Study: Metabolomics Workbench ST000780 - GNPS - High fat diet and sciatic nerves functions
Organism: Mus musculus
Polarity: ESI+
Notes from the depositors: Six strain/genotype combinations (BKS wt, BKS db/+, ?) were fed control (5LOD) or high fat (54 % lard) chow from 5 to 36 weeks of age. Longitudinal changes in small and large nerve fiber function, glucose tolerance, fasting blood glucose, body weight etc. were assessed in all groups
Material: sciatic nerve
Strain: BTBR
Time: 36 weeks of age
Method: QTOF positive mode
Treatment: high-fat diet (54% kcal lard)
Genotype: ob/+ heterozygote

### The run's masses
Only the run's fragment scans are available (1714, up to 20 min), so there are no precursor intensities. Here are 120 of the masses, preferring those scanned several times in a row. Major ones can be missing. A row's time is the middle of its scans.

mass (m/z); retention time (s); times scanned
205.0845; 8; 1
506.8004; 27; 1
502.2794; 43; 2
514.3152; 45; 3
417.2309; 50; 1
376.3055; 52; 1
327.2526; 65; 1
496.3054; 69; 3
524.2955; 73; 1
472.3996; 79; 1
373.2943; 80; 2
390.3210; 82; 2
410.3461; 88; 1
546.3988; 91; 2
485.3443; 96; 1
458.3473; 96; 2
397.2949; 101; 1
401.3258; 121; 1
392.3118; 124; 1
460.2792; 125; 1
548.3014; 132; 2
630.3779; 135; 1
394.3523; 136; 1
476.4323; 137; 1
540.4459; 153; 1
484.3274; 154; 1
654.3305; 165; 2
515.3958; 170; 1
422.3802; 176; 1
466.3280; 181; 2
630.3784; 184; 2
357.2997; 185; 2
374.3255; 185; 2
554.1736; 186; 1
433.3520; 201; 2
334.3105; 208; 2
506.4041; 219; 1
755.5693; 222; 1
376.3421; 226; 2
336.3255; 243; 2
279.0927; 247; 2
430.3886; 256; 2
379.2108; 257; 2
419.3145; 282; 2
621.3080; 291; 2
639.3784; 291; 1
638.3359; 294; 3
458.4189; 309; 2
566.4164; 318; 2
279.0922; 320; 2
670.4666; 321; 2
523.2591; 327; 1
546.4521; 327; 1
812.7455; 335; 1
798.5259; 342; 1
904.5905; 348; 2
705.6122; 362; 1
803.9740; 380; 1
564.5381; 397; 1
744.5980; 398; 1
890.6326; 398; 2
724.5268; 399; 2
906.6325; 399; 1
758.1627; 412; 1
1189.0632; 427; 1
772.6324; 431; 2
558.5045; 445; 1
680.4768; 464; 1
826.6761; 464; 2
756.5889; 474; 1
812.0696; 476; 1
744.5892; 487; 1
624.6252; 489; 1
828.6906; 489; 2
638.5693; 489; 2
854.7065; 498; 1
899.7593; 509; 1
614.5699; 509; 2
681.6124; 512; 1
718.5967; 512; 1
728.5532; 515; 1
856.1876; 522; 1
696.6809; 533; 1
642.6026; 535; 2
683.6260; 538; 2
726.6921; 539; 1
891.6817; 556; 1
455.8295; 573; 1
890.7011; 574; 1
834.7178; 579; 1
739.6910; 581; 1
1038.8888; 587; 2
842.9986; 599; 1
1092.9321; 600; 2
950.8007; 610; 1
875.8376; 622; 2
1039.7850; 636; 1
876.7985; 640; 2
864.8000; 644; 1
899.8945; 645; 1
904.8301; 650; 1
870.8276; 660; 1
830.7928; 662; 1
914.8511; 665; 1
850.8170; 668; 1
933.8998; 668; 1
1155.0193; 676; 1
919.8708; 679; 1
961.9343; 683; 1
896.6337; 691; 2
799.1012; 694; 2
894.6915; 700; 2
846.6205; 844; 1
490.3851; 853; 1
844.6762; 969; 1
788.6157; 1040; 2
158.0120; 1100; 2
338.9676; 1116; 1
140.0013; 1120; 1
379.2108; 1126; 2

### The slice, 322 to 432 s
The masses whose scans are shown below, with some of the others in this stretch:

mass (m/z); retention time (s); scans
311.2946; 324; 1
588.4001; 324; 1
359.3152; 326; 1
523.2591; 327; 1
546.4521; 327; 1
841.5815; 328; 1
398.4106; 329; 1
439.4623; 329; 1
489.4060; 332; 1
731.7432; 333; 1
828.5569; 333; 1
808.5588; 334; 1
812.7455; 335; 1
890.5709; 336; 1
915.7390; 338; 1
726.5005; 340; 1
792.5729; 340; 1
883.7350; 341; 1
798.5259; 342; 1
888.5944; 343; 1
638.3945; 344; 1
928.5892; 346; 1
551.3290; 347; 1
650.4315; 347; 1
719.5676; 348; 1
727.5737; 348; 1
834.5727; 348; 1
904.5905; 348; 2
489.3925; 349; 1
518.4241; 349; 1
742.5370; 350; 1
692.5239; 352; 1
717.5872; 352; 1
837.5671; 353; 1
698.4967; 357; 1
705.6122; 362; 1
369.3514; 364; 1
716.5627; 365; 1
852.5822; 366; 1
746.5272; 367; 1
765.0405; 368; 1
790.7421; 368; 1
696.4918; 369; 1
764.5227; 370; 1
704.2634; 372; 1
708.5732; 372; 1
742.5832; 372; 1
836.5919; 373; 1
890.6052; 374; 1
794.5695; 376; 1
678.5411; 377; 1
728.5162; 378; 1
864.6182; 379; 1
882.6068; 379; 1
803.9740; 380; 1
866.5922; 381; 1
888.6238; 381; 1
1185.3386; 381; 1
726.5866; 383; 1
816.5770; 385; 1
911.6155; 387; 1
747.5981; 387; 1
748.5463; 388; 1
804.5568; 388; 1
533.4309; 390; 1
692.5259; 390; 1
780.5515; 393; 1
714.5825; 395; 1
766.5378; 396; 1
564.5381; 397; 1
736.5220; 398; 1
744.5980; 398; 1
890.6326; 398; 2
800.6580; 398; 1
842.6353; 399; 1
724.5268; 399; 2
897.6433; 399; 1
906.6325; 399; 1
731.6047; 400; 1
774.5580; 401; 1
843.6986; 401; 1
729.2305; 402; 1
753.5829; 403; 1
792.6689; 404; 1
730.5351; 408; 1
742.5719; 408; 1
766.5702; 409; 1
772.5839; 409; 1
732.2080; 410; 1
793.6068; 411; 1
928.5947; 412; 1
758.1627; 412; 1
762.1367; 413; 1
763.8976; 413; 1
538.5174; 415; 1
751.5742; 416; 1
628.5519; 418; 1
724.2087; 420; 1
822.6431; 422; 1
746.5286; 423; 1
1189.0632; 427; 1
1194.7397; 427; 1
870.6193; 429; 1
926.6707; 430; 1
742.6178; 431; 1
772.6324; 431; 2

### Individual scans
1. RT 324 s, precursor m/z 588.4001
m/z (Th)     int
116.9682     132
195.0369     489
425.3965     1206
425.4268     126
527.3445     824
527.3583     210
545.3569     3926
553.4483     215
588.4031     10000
A weak lead: LPE 24:0, C29H60NO7P, [M+Na]+. This ion alone may not settle the call.
Peak assignments: 545.3569 C27H55NaO7P+ | 588.4031 C29H60NNaO7P+ (precursor)

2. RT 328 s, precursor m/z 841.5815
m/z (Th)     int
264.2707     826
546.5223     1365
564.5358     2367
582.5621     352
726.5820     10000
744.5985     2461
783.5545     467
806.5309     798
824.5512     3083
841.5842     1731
Ion formula probably C42H85N2O12S+. This ion alone may not settle the call.
Peak assignments: 264.2707 C18H34N+ | 564.5358 C36H70NO3+ | 726.5820 C41H78N2O8+• | 744.5985 C42H82NO9+ | 841.5842 C42H85N2O12S+ (precursor)

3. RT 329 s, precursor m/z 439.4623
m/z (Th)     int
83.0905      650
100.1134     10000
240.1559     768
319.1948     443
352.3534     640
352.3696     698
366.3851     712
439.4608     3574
The ion is C28H59N2O+.
Peak assignments: 100.1134 C6H14N+ | 439.4608 C28H59N2O+ (precursor)

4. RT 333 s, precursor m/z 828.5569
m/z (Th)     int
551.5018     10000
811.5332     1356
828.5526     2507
Level 3: PI 32:0 | C41H79O13P | [M+NH4]+.
Peak assignments: 551.5018 C35H67O4+ | 811.5332 C41H80O13P+ | 828.5526 C41H83NO13P+ (precursor)

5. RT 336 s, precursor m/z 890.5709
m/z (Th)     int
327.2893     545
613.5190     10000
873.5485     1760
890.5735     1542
Likely formula C46H81O13P ([M+NH4]+, ion C46H85NO13P+).
Peak assignments: 327.2893 C20H39O3+ | 613.5190 C40H69O4+ | 873.5485 C46H82O13P+ | 890.5735 C46H85NO13P+ (precursor)

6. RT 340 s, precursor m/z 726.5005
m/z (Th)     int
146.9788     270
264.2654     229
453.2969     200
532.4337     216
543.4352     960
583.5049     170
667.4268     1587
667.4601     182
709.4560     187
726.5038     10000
The ion is C38H74NNaO8P+.
Peak assignments: 264.2654 C16H35NNa+ | 453.2969 C22H46O7P+ | 532.4337 C31H59NNaO4+ | 583.5049 C37H68NaO3+ | 726.5038 C38H74NNaO8P+ (precursor)

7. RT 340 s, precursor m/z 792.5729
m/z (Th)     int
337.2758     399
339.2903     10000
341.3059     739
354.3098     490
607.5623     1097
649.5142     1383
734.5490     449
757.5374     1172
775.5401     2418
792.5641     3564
Likely formula C42H79O10P ([M+NH4]+, ion C42H83NO10P+).
Peak assignments: 339.2903 C21H39O3+ | 341.3059 C21H41O3+ | 757.5374 C42H78O9P+

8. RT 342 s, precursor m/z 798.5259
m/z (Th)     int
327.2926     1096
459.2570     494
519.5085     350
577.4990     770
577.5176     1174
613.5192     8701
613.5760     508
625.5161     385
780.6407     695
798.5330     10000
PS 37:4, C43H76NO10P, [M+H]+; phosphatidylserine by its class-specific fragments.
Peak assignments: 577.5176 C37H69O4+ | 613.5192 C40H69O4+ | 798.5330 C43H77NO10P+ (precursor)

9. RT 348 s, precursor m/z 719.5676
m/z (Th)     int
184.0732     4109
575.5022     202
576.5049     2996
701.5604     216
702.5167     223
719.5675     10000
Ion formula probably C39H80N2O7P+.
Peak assignments: 184.0732 C5H15NO4P+ | 701.5604 C39H78N2O6P+ | 719.5675 C39H80N2O7P+ (precursor)

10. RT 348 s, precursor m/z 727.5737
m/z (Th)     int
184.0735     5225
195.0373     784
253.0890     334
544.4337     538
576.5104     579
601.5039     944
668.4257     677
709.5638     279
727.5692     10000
[M+H]+ of SM 36:3;O2, C41H79N2O6P (rule-based lipid annotation).
Peak assignments: 184.0735 C5H15NO4P+ | 576.5104 C33H71NO4P+ | 709.5638 C41H78N2O5P+ | 727.5692 C41H80N2O6P+ (precursor)

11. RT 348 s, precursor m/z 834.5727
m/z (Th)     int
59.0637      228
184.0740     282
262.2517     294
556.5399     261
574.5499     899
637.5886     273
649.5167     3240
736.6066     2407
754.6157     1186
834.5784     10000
Likely the lipid SHexCer 38:2;O2 (C44H83NO11S, [M+H]+).

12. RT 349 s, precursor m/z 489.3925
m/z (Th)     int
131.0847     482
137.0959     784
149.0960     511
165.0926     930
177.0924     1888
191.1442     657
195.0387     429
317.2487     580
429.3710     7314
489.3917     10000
The ion is C31H53O4+. A better scan would help confirm this.

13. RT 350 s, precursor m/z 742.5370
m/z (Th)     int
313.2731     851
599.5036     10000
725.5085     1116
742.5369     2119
[M+NH4]+ of C41H73O8P; a weak lead is CCCCCC=CCC=CCC=CCC=CCCCC(=O)OC(COC(=O)CCCCCCCCCCCCCCC)COP(=O)(O)OCC or something close to it.
Peak assignments: 313.2731 C19H37O3+ | 599.5036 C39H67O4+ | 742.5369 C41H77NO8P+ (precursor)

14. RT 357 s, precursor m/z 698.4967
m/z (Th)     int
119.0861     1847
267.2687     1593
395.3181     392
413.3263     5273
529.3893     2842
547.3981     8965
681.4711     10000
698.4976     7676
Ion formula probably C42H68NO7+.
Possible structures for C42H64O7 [M+NH4]+ (probability): CCCCCCCCCCCCCCCCCC(=O)OCC(O)C1OC(c2ccc(C)c(C)c2)OC2COC(c3ccc(C)c(C)c3)OC21, p=0.23 | none of these, p=0.77
Peak assignments: 119.0861 C9H11+ | 267.2687 C18H35O+ | 413.3263 C24H45O5+ | 529.3893 C33H53O5+ | 547.3981 C33H55O6+ | 681.4711 C42H65O7+ | 698.4976 C42H68NO7+ (precursor)

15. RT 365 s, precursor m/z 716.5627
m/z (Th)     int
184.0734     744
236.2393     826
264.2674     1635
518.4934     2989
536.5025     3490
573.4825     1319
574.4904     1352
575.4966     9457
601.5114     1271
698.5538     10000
Ion formula probably C40H78NO9+. A better scan would help confirm this.

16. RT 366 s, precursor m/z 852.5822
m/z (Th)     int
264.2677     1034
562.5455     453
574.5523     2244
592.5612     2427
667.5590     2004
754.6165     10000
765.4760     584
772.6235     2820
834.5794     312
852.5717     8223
The ion is C44H86NO12S+.

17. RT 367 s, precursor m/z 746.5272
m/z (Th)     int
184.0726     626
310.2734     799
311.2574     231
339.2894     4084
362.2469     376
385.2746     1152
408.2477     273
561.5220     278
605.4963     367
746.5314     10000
A weak lead: PS O-34:2, C40H76NO9P, [M+H]+.
Peak assignments: 310.2734 C19H36NO2+ | 311.2574 C19H35O3+ | 339.2894 C21H39O3+ | 746.5314 C40H77NO9P+ (precursor)

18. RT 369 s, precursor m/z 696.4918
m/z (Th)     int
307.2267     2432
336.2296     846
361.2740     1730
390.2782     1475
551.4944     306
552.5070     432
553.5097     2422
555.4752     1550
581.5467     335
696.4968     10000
A weak lead: PE O-34:5, C39H70NO7P, [M+H]+.
Peak assignments: 307.2267 C19H31O3+ | 336.2296 C16H35NO4P+ | 361.2740 C23H37O3+ | 390.2782 C20H41NO4P+ | 555.4752 C37H63O3+ | 696.4968 C39H71NO7P+ (precursor)

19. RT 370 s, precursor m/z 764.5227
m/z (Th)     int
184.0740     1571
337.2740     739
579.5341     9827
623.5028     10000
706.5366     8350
Ion formula probably C43H75NO8P+.

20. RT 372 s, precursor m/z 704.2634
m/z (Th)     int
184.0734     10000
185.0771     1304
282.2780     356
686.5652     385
Formula: undetermined. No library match.

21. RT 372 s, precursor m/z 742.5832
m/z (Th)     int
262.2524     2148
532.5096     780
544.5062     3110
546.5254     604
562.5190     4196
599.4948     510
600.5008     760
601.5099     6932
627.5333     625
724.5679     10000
The ion is C42H80NO9+.

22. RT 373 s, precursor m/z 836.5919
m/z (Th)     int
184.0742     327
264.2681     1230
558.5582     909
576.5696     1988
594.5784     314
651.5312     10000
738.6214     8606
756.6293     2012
Lipid SHexCer 38:1;O2 (C44H85NO11S, [M+H]+); chains and positions are not fixed.
Peak assignments: 264.2681 C18H34N+

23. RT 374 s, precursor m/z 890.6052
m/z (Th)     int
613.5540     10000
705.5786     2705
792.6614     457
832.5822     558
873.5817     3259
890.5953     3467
A weak lead: PI O-38:4, C47H85O12P, [M+NH4]+. A better scan would help confirm this.
Peak assignments: 613.5540 C41H73O3+ | 705.5786 C40H82O7P+

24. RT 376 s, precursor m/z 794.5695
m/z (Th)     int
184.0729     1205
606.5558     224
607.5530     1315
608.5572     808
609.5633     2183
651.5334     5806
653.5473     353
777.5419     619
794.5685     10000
Ion formula probably C45H81NO8P+. A better scan would help confirm this.
Peak assignments: 184.0729 C5H15NO4P+ | 609.5633 C42H73O2+ | 777.5419 C45H78O8P+ | 794.5685 C45H81NO8P+ (precursor)

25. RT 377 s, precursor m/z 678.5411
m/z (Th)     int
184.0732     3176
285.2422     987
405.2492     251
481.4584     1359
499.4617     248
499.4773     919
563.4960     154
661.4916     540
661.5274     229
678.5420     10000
Lipid: PC O-29:0 (C37H76NO7P, [M+H]+).
Peak assignments: 184.0732 C5H15NO4P+ | 285.2422 C17H33O3+ | 499.4773 C34H61NO+• | 678.5420 C37H77NO7P+ (precursor)

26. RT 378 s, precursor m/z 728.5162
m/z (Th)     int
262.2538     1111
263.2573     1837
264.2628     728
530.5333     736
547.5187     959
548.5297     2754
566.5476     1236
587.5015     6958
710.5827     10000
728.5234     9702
Ion formula probably C38H76NNaO8P+. Class: Glycerophospholipids. A better scan would help confirm this.
Peak assignments: 262.2538 C18H32N+ | 530.5333 C36H68NO+ | 587.5015 C36H68NaO4+ | 728.5234 C38H76NNaO8P+ (precursor)

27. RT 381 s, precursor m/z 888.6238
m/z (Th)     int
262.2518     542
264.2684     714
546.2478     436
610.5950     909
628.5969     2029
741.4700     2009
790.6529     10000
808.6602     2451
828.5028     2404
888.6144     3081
A weak lead: SHexCer 42:3;O2, C48H89NO11S, [M+H]+.
Peak assignments: 264.2684 C18H34N+ | 790.6529 C48H88NO7+

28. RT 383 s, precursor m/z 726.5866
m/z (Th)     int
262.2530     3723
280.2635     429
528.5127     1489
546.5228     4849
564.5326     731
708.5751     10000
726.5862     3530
A weak lead: HexCer 36:2;O2, C42H79NO8, [M+H]+.
Peak assignments: 262.2530 C18H32N+ | 280.2635 C18H34NO+ | 546.5228 C36H68NO2+ | 708.5751 C42H78NO7+ | 726.5862 C42H80NO8+ (precursor)

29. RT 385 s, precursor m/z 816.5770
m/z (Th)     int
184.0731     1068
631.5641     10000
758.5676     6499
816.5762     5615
A weak lead: PS 38:2, C44H82NO10P, [M+H]+. A better scan would help confirm this.
Peak assignments: 184.0731 C5H15NO4P+ | 758.5676 C42H81NO8P+ | 816.5762 C44H83NO10P+ (precursor)

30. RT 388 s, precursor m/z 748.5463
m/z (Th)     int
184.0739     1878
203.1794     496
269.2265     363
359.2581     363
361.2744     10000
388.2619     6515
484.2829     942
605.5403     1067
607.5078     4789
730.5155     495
Ion formula probably C40H79NO9P+.
Peak assignments: 184.0739 C5H15NO4P+ | 203.1794 C15H23+ | 361.2744 C23H37O3+ | 388.2619 C20H39NO4P+ | 607.5078 C34H72O6P+

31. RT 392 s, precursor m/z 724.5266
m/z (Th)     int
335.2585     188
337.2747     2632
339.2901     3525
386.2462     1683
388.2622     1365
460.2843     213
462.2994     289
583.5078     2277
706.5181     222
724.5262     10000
A weak lead: PE O-36:5, C41H74NO7P, [M+H]+.
Peak assignments: 335.2585 C21H35O3+ | 337.2747 C21H37O3+ | 339.2901 C21H39O3+ | 386.2462 C20H37NO4P+ | 460.2843 C23H43NO6P+ | 462.2994 C23H45NO6P+ | 583.5078 C39H67O3+ | 706.5181 C41H73NO6P+ | 724.5262 C41H75NO7P+ (precursor)

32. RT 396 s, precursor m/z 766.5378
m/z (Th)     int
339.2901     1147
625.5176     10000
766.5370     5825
The ion is C43H77NO8P+.

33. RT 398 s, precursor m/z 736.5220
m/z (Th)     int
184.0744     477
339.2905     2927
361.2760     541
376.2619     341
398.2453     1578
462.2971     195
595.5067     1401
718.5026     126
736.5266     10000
Ion formula probably C42H75NO7P+.
Peak assignments: 184.0744 C5H15NO4P+ | 339.2905 C21H39O3+ | 361.2760 C23H37O3+ | 376.2619 C19H39NO4P+ | 398.2453 C21H37NO4P+ | 462.2971 C23H45NO6P+ | 736.5266 C42H75NO7P+ (precursor)

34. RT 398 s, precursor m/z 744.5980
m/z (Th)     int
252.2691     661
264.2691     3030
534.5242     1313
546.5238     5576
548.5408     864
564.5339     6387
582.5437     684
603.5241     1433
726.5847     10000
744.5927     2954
Ion formula probably C42H82NO9+.
Peak assignments: 252.2691 C17H34N+ | 264.2691 C18H34N+ | 534.5242 C35H68NO2+ | 546.5238 C36H68NO2+ | 548.5408 C36H70NO2+ | 564.5339 C36H70NO3+ | 582.5437 C36H72NO4+ | 603.5241 C35H71O7+ | 744.5927 C42H82NO9+ (precursor)

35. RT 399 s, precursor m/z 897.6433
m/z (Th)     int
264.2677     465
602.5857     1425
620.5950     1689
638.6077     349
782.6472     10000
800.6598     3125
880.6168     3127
The ion is C46H93N2O12S+.

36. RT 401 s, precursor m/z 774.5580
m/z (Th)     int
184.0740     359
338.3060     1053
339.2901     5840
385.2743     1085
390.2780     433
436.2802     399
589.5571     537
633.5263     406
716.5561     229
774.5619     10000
A weak lead: PS O-36:2, C42H80NO9P, [M+H]+.
Peak assignments: 184.0740 C5H15NO4P+ | 338.3060 C21H40NO2+ | 339.2901 C21H39O3+ | 589.5571 C39H73O3+ | 774.5619 C42H81NO9P+ (precursor)

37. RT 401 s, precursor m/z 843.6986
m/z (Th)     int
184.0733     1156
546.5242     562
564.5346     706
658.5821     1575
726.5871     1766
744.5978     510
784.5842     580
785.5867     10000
Ion formula probably C48H95N2O9+. This ion alone may not settle the call. Some main peaks are unassigned, so the spectrum may be mixed.

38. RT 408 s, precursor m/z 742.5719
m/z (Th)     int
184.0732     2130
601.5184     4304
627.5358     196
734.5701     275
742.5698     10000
Formula candidates: C42H81NO7P+, score 0.66. If right, neutral C42H80NO7P, [M+H]+. If C42H81NO7P+: assigned ions: 627.5358 C41H71O4+, 601.5184 C39H69O4+, 184.0732 C5H15NO4P+. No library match.

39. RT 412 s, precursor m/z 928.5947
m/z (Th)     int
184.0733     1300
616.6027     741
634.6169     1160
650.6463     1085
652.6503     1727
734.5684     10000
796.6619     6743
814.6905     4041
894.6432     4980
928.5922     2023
Ion formula probably C48H91KNO11S+. This ion alone may not settle the call.

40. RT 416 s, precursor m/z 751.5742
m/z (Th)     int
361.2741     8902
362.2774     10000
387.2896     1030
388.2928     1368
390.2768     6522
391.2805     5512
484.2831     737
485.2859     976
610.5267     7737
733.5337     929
Formula candidates: C43H80N2O6P+, score 0.11. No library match.

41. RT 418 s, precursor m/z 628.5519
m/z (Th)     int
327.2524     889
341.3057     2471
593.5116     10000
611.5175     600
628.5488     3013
Ion formula probably C37H74NO6+.

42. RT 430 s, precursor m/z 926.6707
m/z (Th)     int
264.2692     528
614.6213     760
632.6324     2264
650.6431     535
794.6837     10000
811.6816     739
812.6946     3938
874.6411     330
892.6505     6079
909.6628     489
Ion formula probably C48H97N2O12S+. The selected precursor is its M+1 isotope peak.

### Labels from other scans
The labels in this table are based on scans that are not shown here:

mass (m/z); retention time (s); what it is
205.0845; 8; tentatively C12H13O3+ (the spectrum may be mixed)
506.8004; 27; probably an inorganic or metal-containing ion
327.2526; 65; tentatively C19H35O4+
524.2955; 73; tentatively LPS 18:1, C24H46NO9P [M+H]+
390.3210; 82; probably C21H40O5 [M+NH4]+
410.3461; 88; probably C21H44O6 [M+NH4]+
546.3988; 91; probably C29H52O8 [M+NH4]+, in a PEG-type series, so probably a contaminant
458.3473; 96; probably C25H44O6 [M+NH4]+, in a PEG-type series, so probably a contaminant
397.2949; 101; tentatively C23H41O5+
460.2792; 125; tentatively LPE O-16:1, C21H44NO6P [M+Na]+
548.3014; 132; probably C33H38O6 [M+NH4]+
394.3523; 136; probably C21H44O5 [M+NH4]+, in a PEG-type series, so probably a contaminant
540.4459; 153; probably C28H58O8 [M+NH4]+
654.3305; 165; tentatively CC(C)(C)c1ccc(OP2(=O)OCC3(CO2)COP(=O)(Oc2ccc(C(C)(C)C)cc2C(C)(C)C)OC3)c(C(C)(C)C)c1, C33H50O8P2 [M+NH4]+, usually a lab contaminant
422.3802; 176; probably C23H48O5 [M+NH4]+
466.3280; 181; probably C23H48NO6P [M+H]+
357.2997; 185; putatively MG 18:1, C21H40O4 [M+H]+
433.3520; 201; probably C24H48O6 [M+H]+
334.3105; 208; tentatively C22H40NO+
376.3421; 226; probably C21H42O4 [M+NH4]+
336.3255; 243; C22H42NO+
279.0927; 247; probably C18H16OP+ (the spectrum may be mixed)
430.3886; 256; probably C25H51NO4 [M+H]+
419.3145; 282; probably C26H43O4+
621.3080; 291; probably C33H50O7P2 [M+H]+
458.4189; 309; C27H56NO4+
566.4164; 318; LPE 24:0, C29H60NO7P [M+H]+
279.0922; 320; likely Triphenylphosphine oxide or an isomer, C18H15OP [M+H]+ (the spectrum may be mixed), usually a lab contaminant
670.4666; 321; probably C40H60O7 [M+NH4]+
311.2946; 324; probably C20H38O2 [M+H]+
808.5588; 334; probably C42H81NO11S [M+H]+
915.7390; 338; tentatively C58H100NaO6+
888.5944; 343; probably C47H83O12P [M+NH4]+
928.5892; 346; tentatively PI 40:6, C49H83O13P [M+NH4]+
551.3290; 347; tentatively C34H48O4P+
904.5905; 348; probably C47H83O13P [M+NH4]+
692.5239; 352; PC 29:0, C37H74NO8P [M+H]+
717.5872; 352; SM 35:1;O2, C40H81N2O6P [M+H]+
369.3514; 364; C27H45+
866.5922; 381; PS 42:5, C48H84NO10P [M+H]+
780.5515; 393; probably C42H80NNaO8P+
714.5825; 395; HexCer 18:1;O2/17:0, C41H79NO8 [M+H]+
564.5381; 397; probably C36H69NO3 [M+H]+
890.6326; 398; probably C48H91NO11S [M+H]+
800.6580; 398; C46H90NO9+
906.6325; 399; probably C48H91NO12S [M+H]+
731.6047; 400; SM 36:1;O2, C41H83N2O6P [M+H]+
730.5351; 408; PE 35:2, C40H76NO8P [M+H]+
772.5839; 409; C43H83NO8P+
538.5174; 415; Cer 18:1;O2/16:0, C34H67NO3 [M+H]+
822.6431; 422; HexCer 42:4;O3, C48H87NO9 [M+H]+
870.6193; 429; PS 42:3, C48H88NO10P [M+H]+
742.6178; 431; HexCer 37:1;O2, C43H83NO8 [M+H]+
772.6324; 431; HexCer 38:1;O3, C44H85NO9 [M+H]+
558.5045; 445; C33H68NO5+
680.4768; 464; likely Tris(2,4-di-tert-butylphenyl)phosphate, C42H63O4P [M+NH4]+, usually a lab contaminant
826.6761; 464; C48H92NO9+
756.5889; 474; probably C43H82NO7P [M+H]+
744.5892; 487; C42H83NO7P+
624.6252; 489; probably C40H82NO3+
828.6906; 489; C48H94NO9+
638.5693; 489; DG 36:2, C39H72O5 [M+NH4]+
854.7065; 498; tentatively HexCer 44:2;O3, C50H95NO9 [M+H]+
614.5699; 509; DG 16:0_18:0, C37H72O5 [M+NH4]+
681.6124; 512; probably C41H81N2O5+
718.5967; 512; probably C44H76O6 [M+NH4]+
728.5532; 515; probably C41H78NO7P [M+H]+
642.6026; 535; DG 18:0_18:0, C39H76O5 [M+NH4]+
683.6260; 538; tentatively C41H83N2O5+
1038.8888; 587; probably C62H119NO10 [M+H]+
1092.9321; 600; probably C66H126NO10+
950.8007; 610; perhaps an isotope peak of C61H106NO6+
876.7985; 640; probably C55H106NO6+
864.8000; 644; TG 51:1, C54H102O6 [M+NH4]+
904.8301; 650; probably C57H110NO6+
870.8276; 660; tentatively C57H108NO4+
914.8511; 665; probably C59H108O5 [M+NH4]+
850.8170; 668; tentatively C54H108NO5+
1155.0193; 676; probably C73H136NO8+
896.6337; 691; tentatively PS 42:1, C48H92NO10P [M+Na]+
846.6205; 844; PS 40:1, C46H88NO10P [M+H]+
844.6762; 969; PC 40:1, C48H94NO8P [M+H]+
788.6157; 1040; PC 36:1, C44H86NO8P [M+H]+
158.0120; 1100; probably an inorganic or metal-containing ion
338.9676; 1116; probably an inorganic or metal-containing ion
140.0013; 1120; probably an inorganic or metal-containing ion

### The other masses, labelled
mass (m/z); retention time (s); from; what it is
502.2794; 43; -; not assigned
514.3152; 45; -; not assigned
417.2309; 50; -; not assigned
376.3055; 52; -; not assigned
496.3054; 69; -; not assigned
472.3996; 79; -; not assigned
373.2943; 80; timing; probably [M+H]+ of the molecule that gives 390.3210 (C21H40O5)
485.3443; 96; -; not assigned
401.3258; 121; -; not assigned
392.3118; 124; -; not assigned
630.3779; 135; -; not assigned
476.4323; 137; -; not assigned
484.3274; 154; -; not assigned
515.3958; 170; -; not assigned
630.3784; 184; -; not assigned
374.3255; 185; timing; probably [M+NH4]+ of the molecule that gives 357.2997 (putatively MG 18:1)
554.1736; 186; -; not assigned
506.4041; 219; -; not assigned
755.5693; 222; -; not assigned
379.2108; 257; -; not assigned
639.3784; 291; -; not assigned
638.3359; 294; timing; probably [M+NH4]+ of the molecule that gives 621.3080 (C33H50O7P2)
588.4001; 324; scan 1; tentatively LPE 24:0, C29H60NO7P [M+Na]+
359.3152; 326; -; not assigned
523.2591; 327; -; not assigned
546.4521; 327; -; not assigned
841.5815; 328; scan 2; tentatively C42H85N2O12S+
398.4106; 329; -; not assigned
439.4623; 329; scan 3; C28H59N2O+
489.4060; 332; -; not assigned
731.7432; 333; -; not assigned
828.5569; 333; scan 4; PI 32:0, C41H79O13P [M+NH4]+
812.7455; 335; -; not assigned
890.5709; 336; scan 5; probably C46H81O13P [M+NH4]+
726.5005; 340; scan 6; C38H74NNaO8P+
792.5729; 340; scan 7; probably C42H79O10P [M+NH4]+
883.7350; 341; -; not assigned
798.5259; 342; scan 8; PS 37:4, C43H76NO10P [M+H]+
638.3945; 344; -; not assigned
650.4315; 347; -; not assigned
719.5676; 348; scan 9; tentatively C39H80N2O7P+
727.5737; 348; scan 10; SM 36:3;O2, C41H79N2O6P [M+H]+
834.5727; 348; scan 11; likely SHexCer 38:2;O2, C44H83NO11S [M+H]+
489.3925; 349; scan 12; probably C31H53O4+
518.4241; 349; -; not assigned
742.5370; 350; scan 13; tentatively CCCCCC=CCC=CCC=CCC=CCCCC(=O)OC(COC(=O)CCCCCCCCCCCCCCC)COP(=O)(O)OCC or an isomer, C41H73O8P [M+NH4]+
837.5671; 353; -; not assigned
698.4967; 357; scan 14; tentatively C42H68NO7+
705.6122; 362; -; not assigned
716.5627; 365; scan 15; tentatively C40H78NO9+
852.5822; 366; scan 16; probably C44H86NO12S+
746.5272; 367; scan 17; tentatively PS O-34:2, C40H76NO9P [M+H]+
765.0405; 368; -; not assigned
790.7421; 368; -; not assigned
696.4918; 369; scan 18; tentatively PE O-34:5, C39H70NO7P [M+H]+
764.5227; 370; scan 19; tentatively C43H75NO8P+
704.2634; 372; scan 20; not assigned
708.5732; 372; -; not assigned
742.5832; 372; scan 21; probably C42H80NO9+
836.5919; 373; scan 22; SHexCer 38:1;O2, C44H85NO11S [M+H]+
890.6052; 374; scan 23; tentatively PI O-38:4, C47H85O12P [M+NH4]+
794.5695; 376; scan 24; tentatively C45H81NO8P+
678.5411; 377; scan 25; PC O-29:0, C37H76NO7P [M+H]+
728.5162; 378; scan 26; tentatively C38H76NNaO8P+
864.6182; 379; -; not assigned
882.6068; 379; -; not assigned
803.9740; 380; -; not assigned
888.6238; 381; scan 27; tentatively SHexCer 42:3;O2, C48H89NO11S [M+H]+
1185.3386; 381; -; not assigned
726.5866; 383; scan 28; tentatively HexCer 36:2;O2, C42H79NO8 [M+H]+
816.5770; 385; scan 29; tentatively PS 38:2, C44H82NO10P [M+H]+
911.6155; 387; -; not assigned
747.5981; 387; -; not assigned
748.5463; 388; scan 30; tentatively C40H79NO9P+
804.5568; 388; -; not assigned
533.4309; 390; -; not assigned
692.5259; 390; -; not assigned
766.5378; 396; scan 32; probably C43H77NO8P+
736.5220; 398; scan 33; tentatively C42H75NO7P+
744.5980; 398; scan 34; tentatively C42H82NO9+
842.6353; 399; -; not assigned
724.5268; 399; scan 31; tentatively PE O-36:5, C41H74NO7P [M+H]+
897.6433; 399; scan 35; probably C46H93N2O12S+
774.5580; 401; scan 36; tentatively PS O-36:2, C42H80NO9P [M+H]+
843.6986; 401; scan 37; tentatively C48H95N2O9+ (the spectrum may be mixed)
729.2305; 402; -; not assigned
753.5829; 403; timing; probably [M+Na]+ of the molecule that gives 731.6047 (SM 36:1;O2)
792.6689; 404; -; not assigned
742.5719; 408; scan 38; not assigned
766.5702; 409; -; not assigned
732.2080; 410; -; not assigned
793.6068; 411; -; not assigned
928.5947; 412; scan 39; tentatively C48H91KNO11S+
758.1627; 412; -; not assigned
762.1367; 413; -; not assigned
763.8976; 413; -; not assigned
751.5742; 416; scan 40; not assigned
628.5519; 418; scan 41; tentatively C37H74NO6+
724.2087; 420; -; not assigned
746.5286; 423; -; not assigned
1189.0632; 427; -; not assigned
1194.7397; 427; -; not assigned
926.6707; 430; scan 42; perhaps an isotope peak of C48H97N2O12S+
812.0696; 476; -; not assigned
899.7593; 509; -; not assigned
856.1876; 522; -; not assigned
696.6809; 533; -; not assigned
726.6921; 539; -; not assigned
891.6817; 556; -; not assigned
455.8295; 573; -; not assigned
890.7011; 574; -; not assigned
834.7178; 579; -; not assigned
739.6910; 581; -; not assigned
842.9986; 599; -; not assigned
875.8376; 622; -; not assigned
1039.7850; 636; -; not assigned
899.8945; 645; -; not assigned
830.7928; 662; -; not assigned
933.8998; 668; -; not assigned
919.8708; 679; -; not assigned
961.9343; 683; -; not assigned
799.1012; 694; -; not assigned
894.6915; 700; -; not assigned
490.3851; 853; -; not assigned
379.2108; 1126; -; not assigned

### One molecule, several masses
- At 82 s, 2 masses probably come from one molecule, C21H40O5: 390.3210 [M+NH4]+ and 373.2943 [M+H]+.
- At 185 s, 2 masses probably come from one molecule, putatively MG 18:1 (C21H40O4): 357.2997 [M+H]+ and 374.3255 [M+NH4]+.
- At 291 s, 2 masses probably come from one molecule, C33H50O7P2: 621.3080 [M+H]+ and 638.3359 [M+NH4]+.
- At 400 s, 2 masses probably come from one molecule, SM 36:1;O2 (C41H83N2O6P): 731.6047 [M+H]+ and 753.5829 [M+Na]+.